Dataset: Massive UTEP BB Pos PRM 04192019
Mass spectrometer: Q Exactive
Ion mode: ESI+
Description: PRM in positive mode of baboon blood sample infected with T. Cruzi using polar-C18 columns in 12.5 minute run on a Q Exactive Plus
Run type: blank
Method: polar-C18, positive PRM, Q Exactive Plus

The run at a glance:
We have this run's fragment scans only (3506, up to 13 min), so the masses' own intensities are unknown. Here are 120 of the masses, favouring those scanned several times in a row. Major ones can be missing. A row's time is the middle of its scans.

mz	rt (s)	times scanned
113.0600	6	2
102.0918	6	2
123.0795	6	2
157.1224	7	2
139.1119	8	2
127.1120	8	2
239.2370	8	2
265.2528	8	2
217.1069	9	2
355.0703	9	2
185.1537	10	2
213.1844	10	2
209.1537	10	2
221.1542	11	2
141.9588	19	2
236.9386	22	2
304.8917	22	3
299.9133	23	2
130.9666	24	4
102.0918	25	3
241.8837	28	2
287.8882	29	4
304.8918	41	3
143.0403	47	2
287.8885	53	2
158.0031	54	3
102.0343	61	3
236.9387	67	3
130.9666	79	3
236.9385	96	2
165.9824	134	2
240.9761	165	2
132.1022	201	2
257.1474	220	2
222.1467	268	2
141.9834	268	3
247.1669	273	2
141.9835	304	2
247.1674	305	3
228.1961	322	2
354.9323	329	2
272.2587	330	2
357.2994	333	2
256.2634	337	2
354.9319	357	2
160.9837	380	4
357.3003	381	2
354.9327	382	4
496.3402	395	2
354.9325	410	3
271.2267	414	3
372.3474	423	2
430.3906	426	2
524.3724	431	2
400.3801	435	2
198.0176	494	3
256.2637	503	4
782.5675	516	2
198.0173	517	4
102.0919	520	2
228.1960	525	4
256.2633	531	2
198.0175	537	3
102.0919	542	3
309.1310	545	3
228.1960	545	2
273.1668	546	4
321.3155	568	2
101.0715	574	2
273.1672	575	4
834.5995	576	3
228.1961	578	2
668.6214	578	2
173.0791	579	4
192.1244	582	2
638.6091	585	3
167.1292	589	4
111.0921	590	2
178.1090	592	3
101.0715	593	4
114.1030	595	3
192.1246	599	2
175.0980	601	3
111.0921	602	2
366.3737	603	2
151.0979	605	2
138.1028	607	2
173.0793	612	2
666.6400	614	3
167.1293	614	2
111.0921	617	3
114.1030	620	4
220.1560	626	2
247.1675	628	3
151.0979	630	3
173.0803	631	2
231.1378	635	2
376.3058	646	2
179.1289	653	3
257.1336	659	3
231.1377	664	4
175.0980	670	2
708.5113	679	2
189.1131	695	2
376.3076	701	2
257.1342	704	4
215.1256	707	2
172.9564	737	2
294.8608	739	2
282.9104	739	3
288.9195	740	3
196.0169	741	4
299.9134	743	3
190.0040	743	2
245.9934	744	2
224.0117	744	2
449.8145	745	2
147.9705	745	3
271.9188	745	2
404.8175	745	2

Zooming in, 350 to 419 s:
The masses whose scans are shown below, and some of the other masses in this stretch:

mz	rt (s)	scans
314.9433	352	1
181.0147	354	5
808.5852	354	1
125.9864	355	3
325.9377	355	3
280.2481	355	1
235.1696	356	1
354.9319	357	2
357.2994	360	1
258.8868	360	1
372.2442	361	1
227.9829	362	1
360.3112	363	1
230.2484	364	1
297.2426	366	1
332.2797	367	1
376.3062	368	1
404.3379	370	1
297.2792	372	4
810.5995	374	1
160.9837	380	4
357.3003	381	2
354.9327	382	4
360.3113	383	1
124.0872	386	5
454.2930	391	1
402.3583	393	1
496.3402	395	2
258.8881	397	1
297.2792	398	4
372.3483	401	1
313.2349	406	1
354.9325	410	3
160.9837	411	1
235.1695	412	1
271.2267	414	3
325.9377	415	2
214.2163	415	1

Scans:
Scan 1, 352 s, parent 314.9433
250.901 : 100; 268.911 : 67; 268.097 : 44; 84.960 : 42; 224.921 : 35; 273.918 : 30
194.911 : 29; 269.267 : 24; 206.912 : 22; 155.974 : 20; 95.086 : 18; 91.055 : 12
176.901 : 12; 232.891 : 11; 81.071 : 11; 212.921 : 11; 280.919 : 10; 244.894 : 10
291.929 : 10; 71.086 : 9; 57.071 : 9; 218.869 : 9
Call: Likely inorganic or metal-containing ion. (p = 0.65)

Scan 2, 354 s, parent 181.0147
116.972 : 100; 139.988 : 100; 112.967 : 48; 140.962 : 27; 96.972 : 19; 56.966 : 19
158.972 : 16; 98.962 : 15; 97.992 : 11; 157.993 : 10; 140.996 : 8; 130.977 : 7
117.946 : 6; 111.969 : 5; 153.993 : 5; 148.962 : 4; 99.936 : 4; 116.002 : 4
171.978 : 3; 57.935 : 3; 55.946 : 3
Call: Likely inorganic or metal-containing ion. (p = 0.80)

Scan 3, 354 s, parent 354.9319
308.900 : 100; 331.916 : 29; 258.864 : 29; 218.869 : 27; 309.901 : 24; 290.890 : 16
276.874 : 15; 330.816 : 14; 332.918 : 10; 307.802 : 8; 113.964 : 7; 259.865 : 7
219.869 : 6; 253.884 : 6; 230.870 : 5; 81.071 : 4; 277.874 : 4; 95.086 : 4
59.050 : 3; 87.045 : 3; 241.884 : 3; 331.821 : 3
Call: Likely inorganic or metal-containing ion. (p = 0.80)

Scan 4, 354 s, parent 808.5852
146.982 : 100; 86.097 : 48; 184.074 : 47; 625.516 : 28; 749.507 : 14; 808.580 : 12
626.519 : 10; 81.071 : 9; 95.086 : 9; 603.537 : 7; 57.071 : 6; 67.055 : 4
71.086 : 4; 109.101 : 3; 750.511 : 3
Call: Likely formula C44H84NO8P ([M+Na]+, ion C44H84NNaO8P+). (p = 0.70). Likely class: Glycerophospholipids.
Assigned peaks: 57.071 C4H9+; 81.071 C6H9+; 86.097 C5H12N+; 95.086 C7H11+; 146.982 C2H5NaO4P+; 808.580 C44H84NNaO8P+ (precursor)

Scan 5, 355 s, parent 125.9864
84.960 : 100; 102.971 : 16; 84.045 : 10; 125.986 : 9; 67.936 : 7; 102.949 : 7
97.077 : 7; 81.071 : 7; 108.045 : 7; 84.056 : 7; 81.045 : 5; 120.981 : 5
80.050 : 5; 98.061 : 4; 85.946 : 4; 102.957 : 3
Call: Likely calcium adduct ion: CaC3H4NO2+. (p = 0.65)

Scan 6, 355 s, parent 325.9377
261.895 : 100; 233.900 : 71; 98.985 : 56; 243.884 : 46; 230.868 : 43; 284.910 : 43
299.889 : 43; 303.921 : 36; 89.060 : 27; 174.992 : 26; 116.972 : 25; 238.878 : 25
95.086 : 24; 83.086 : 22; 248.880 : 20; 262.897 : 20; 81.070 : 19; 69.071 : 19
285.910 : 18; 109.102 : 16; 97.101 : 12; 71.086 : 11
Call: Likely inorganic or metal-containing ion. (p = 0.80)

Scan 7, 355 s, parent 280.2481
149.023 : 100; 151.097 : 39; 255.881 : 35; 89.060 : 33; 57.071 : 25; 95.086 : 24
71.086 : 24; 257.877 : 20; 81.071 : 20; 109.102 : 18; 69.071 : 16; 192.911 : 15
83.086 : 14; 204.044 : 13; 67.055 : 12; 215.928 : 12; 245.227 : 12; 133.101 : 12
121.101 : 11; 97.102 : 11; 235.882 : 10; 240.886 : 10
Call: Low-mass fragments fit 71.086 C5H11+, 69.071 C5H9+, 67.055 C5H7+, 57.071 C4H9+. No formula scored well. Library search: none.

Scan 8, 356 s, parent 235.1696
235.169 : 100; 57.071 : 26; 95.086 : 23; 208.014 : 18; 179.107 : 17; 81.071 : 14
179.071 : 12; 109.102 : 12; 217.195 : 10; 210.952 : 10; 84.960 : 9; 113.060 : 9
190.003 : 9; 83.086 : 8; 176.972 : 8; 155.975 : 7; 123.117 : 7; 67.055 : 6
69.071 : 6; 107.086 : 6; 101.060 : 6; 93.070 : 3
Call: Ion formula C15H23O2+; adduct and structure open. (p = 0.99).
Assigned peaks: 57.071 C4H9+; 67.055 C5H7+; 69.071 C5H9+; 81.071 C6H9+; 83.086 C6H11+; 93.070 C7H9+; 95.086 C7H11+; 101.060 C5H9O2+; 107.086 C8H11+; 109.102 C8H13+; 113.060 C6H9O2+; 123.117 C9H15+; 179.107 C11H15O2+; 235.169 C15H23O2+ (precursor)

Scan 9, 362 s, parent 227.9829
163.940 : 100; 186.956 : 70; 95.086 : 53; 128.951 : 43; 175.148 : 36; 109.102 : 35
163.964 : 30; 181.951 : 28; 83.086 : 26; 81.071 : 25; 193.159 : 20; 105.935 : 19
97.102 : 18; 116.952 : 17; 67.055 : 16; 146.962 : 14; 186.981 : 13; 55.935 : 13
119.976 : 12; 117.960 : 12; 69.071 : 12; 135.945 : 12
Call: Likely iron adduct ion: FeC6H8N2O4+. (p = 0.90)

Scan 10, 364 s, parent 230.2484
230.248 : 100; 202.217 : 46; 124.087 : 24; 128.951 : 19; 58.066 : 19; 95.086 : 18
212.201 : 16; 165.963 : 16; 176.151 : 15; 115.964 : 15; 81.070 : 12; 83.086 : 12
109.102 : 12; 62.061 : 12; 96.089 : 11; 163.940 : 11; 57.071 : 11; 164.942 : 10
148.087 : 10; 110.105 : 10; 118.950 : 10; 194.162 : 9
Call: Best ion formula, uncertain: C14H32NO+.

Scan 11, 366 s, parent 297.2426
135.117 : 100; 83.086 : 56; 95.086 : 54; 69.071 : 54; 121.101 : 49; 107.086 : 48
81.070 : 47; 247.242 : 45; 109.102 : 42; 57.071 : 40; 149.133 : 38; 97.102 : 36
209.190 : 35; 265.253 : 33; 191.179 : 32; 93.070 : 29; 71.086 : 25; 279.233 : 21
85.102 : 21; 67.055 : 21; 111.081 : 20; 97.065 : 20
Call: Ion formula C18H33O3+; adduct and structure open. (p = 0.98).
Assigned peaks: 57.071 C4H9+; 67.055 C5H7+; 69.071 C5H9+; 71.086 C5H11+; 81.070 C6H9+; 83.086 C6H11+; 85.102 C6H13+; 93.070 C7H9+; 95.086 C7H11+; 97.065 C6H9O+; 97.102 C7H13+; 107.086 C8H11+; 109.102 C8H13+; 111.081 C7H11O+; 121.101 C9H13+; 135.117 C10H15+; 149.133 C11H17+; 191.179 C14H23+; 209.190 C14H25O+; 279.233 C18H31O2+

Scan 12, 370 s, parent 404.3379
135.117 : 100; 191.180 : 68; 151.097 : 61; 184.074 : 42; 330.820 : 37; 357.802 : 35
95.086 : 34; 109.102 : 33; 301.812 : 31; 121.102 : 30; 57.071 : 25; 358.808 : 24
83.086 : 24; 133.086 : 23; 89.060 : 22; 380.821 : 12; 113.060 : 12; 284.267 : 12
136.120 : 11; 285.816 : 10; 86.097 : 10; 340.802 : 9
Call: Low-mass fragments fit 135.117 C10H15+, 121.102 C9H13+, 113.060 C6H9O2+, 109.102 C8H13+, 95.086 C7H11+, 89.060 C4H9O2+, 86.097 C5H12N+, 83.086 C6H11+, 57.071 C4H9+. Tentative formulas, best first: C22H46NO5+ 0.45. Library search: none.

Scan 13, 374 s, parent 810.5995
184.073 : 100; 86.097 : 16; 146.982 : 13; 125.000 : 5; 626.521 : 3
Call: Likely formula C46H84NO8P ([M+H]+, ion C46H85NO8P+). (p = 0.94). Likely class: Glycerophospholipids.
Assigned peaks: 86.097 C5H12N+; 125.000 C2H6O4P+; 184.073 C5H15NO4P+

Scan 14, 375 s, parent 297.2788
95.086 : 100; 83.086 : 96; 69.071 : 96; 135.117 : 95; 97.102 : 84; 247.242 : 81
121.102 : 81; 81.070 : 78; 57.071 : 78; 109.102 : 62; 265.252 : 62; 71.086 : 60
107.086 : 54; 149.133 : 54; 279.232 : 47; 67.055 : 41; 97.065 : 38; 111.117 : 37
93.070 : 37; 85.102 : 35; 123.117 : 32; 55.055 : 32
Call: Ion formula C19H37O2+; adduct and structure open. May be an in-source fragment. (p = 1.00).
Assigned peaks: 55.055 C4H7+; 57.071 C4H9+; 67.055 C5H7+; 69.071 C5H9+; 71.086 C5H11+; 81.070 C6H9+; 83.086 C6H11+; 85.102 C6H13+; 93.070 C7H9+; 95.086 C7H11+; 97.065 C6H9O+; 97.102 C7H13+; 107.086 C8H11+; 109.102 C8H13+; 111.117 C8H15+; 121.102 C9H13+; 123.117 C9H15+; 135.117 C10H15+; 149.133 C11H17+; 247.242 C18H31+; 265.252 C18H33O+

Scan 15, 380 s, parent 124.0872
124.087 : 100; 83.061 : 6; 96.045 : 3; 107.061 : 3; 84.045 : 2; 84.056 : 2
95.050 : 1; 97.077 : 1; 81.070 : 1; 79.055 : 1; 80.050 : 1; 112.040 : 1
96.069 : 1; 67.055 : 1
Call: Ion formula C6H10N3+; adduct and structure open. (p = 1.00). Likely class: Diazines.
Assigned peaks: 67.055 C5H7+; 80.050 C5H6N+; 83.061 C4H7N2+; 84.056 C3H6N3+; 97.077 C5H9N2+; 107.061 C6H7N2+; 124.087 C6H10N3+ (precursor)

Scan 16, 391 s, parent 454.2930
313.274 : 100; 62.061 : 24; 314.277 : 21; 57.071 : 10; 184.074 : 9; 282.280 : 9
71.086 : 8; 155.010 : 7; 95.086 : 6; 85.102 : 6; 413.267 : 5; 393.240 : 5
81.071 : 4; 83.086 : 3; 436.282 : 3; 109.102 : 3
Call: Ion formula C21H45NO7P+; adduct and structure open. (p = 1.00). Likely class: Glycerophospholipids.
Assigned peaks: 57.071 C4H9+; 62.061 C2H8NO+; 71.086 C5H11+; 81.071 C6H9+; 85.102 C6H13+; 95.086 C7H11+; 155.010 C3H8O5P+; 184.074 C5H15NO4P+; 282.280 C18H36NO+; 313.274 C19H37O3+; 393.240 C19H38O6P+; 413.267 C19H42O7P+

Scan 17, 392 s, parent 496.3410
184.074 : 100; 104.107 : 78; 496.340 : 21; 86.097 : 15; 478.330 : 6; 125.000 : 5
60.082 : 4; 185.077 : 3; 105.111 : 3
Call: Level 3: LPC 16:0 | C24H50NO7P | [M+H]+.
Assigned peaks: 60.082 C3H10N+; 86.097 C5H12N+; 104.107 C5H14NO+; 125.000 C2H6O4P+; 184.074 C5H15NO4P+; 478.330 C24H49NO6P+; 496.340 C24H51NO7P+ (precursor)

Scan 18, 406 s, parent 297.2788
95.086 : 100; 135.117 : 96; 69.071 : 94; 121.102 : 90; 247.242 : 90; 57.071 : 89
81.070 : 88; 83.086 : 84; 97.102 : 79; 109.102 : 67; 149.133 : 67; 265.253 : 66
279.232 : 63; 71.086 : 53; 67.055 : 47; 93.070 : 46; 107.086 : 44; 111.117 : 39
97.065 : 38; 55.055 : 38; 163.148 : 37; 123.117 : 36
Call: Level 3: related to FA 18:1, with +CH2 (+14.0157 Da). 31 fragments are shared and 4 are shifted. That gives C19H36O2 ([M+H]+). Suggests one more CH2 (methylated form or homolog).
Assigned peaks: 55.055 C4H7+; 57.071 C4H9+; 67.055 C5H7+; 69.071 C5H9+; 71.086 C5H11+; 81.070 C6H9+; 83.086 C6H11+; 93.070 C7H9+; 95.086 C7H11+; 97.065 C6H9O+; 97.102 C7H13+; 107.086 C8H11+; 109.102 C8H13+; 111.117 C8H15+; 121.102 C9H13+; 123.117 C9H15+; 135.117 C10H15+; 149.133 C11H17+; 163.148 C12H19+; 247.242 C18H31+; 265.253 C18H33O+

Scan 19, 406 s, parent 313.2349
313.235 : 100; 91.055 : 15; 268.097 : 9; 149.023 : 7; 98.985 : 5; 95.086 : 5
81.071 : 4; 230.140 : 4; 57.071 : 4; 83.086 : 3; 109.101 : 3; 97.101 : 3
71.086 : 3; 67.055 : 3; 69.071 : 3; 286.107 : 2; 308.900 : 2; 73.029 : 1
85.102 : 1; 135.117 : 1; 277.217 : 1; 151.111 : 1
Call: Low-mass fragments fit 109.101 C8H13+, 97.101 C7H13+, 95.086 C7H11+, 91.055 C7H7+, 85.102 C6H13+, 83.086 C6H11+, 81.071 C6H9+, 73.029 C3H5O2+, 71.086 C5H11+, 69.071 C5H9+, 67.055 C5H7+, 57.071 C4H9+. No formula scored well. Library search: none.

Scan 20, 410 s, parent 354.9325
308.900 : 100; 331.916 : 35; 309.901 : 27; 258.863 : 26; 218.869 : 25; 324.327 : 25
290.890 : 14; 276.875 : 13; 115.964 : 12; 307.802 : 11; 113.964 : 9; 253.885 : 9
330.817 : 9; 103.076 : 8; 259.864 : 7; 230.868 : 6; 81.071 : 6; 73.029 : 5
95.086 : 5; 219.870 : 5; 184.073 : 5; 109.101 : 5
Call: Likely inorganic or metal-containing ion. (p = 0.80)

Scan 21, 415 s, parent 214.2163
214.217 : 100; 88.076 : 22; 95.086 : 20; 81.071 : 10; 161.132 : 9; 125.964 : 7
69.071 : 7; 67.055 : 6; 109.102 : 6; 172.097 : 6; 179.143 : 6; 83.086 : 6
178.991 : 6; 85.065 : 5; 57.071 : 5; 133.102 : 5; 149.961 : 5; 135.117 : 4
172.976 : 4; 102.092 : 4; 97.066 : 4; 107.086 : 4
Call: Ion formula C13H28NO+; adduct and structure open. (p = 0.99).
Assigned peaks: 57.071 C4H9+; 67.055 C5H7+; 69.071 C5H9+; 81.071 C6H9+; 83.086 C6H11+; 85.065 C5H9O+; 88.076 C4H10NO+; 95.086 C7H11+; 97.066 C6H9O+; 102.092 C5H12NO+; 107.086 C8H11+; 109.102 C8H13+; 214.217 C13H28NO+ (precursor)

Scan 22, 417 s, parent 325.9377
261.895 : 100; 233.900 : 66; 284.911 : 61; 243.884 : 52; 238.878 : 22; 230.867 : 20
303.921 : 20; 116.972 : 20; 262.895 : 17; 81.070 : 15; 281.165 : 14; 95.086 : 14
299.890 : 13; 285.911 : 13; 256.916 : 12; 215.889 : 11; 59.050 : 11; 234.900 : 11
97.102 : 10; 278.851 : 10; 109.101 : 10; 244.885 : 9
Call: Likely inorganic or metal-containing ion. (p = 0.80)

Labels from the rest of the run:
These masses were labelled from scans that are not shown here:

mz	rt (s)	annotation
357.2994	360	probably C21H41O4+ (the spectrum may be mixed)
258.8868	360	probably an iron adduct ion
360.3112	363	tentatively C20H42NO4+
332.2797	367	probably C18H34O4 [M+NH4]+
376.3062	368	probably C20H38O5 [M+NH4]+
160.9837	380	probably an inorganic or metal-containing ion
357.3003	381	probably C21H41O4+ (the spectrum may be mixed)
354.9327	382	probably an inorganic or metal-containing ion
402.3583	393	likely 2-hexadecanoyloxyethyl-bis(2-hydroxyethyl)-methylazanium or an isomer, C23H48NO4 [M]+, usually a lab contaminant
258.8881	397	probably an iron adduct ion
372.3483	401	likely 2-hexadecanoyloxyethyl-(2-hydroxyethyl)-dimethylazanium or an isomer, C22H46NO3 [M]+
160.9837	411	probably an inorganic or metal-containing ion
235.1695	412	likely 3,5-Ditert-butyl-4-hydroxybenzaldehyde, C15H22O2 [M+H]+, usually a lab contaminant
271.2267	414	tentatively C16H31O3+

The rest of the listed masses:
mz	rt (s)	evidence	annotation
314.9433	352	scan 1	probably an inorganic or metal-containing ion
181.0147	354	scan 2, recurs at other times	probably an inorganic or metal-containing ion (perhaps background, or a peak's tail)
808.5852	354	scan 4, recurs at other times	probably C44H84NO8P [M+Na]+ (perhaps background, or a peak's tail)
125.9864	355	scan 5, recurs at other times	probably a calcium adduct ion (perhaps background, or a peak's tail)
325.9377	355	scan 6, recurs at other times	probably an inorganic or metal-containing ion (perhaps background, or a peak's tail)
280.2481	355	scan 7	not assigned
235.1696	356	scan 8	C15H23O2+
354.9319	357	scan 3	probably an inorganic or metal-containing ion
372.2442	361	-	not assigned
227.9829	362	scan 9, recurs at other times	probably an iron adduct ion (perhaps background, or a peak's tail)
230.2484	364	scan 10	tentatively C14H32NO+
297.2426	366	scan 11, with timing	probably [M+H-H2O]+ of the molecule that gives 332.2797 (C18H34O4)
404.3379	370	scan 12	not assigned
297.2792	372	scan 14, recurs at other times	C19H37O2+ (perhaps background, or a peak's tail)
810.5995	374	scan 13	probably C46H84NO8P [M+H]+
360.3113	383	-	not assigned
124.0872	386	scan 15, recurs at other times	C6H10N3+ (perhaps background, or a peak's tail)
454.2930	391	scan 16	C21H45NO7P+
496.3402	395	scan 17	LPC 16:0, C24H50NO7P [M+H]+
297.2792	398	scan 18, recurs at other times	probably C19H36O2 [M+H]+ (perhaps background, or a peak's tail)
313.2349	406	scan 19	not assigned
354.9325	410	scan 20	probably an inorganic or metal-containing ion
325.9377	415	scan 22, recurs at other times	probably an inorganic or metal-containing ion (perhaps background, or a peak's tail)
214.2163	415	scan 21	C13H28NO+

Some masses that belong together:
- At 367 s, 2 masses probably come from one molecule, C18H34O4: 332.2797 [M+NH4]+ and 297.2426 [M+H-H2O]+.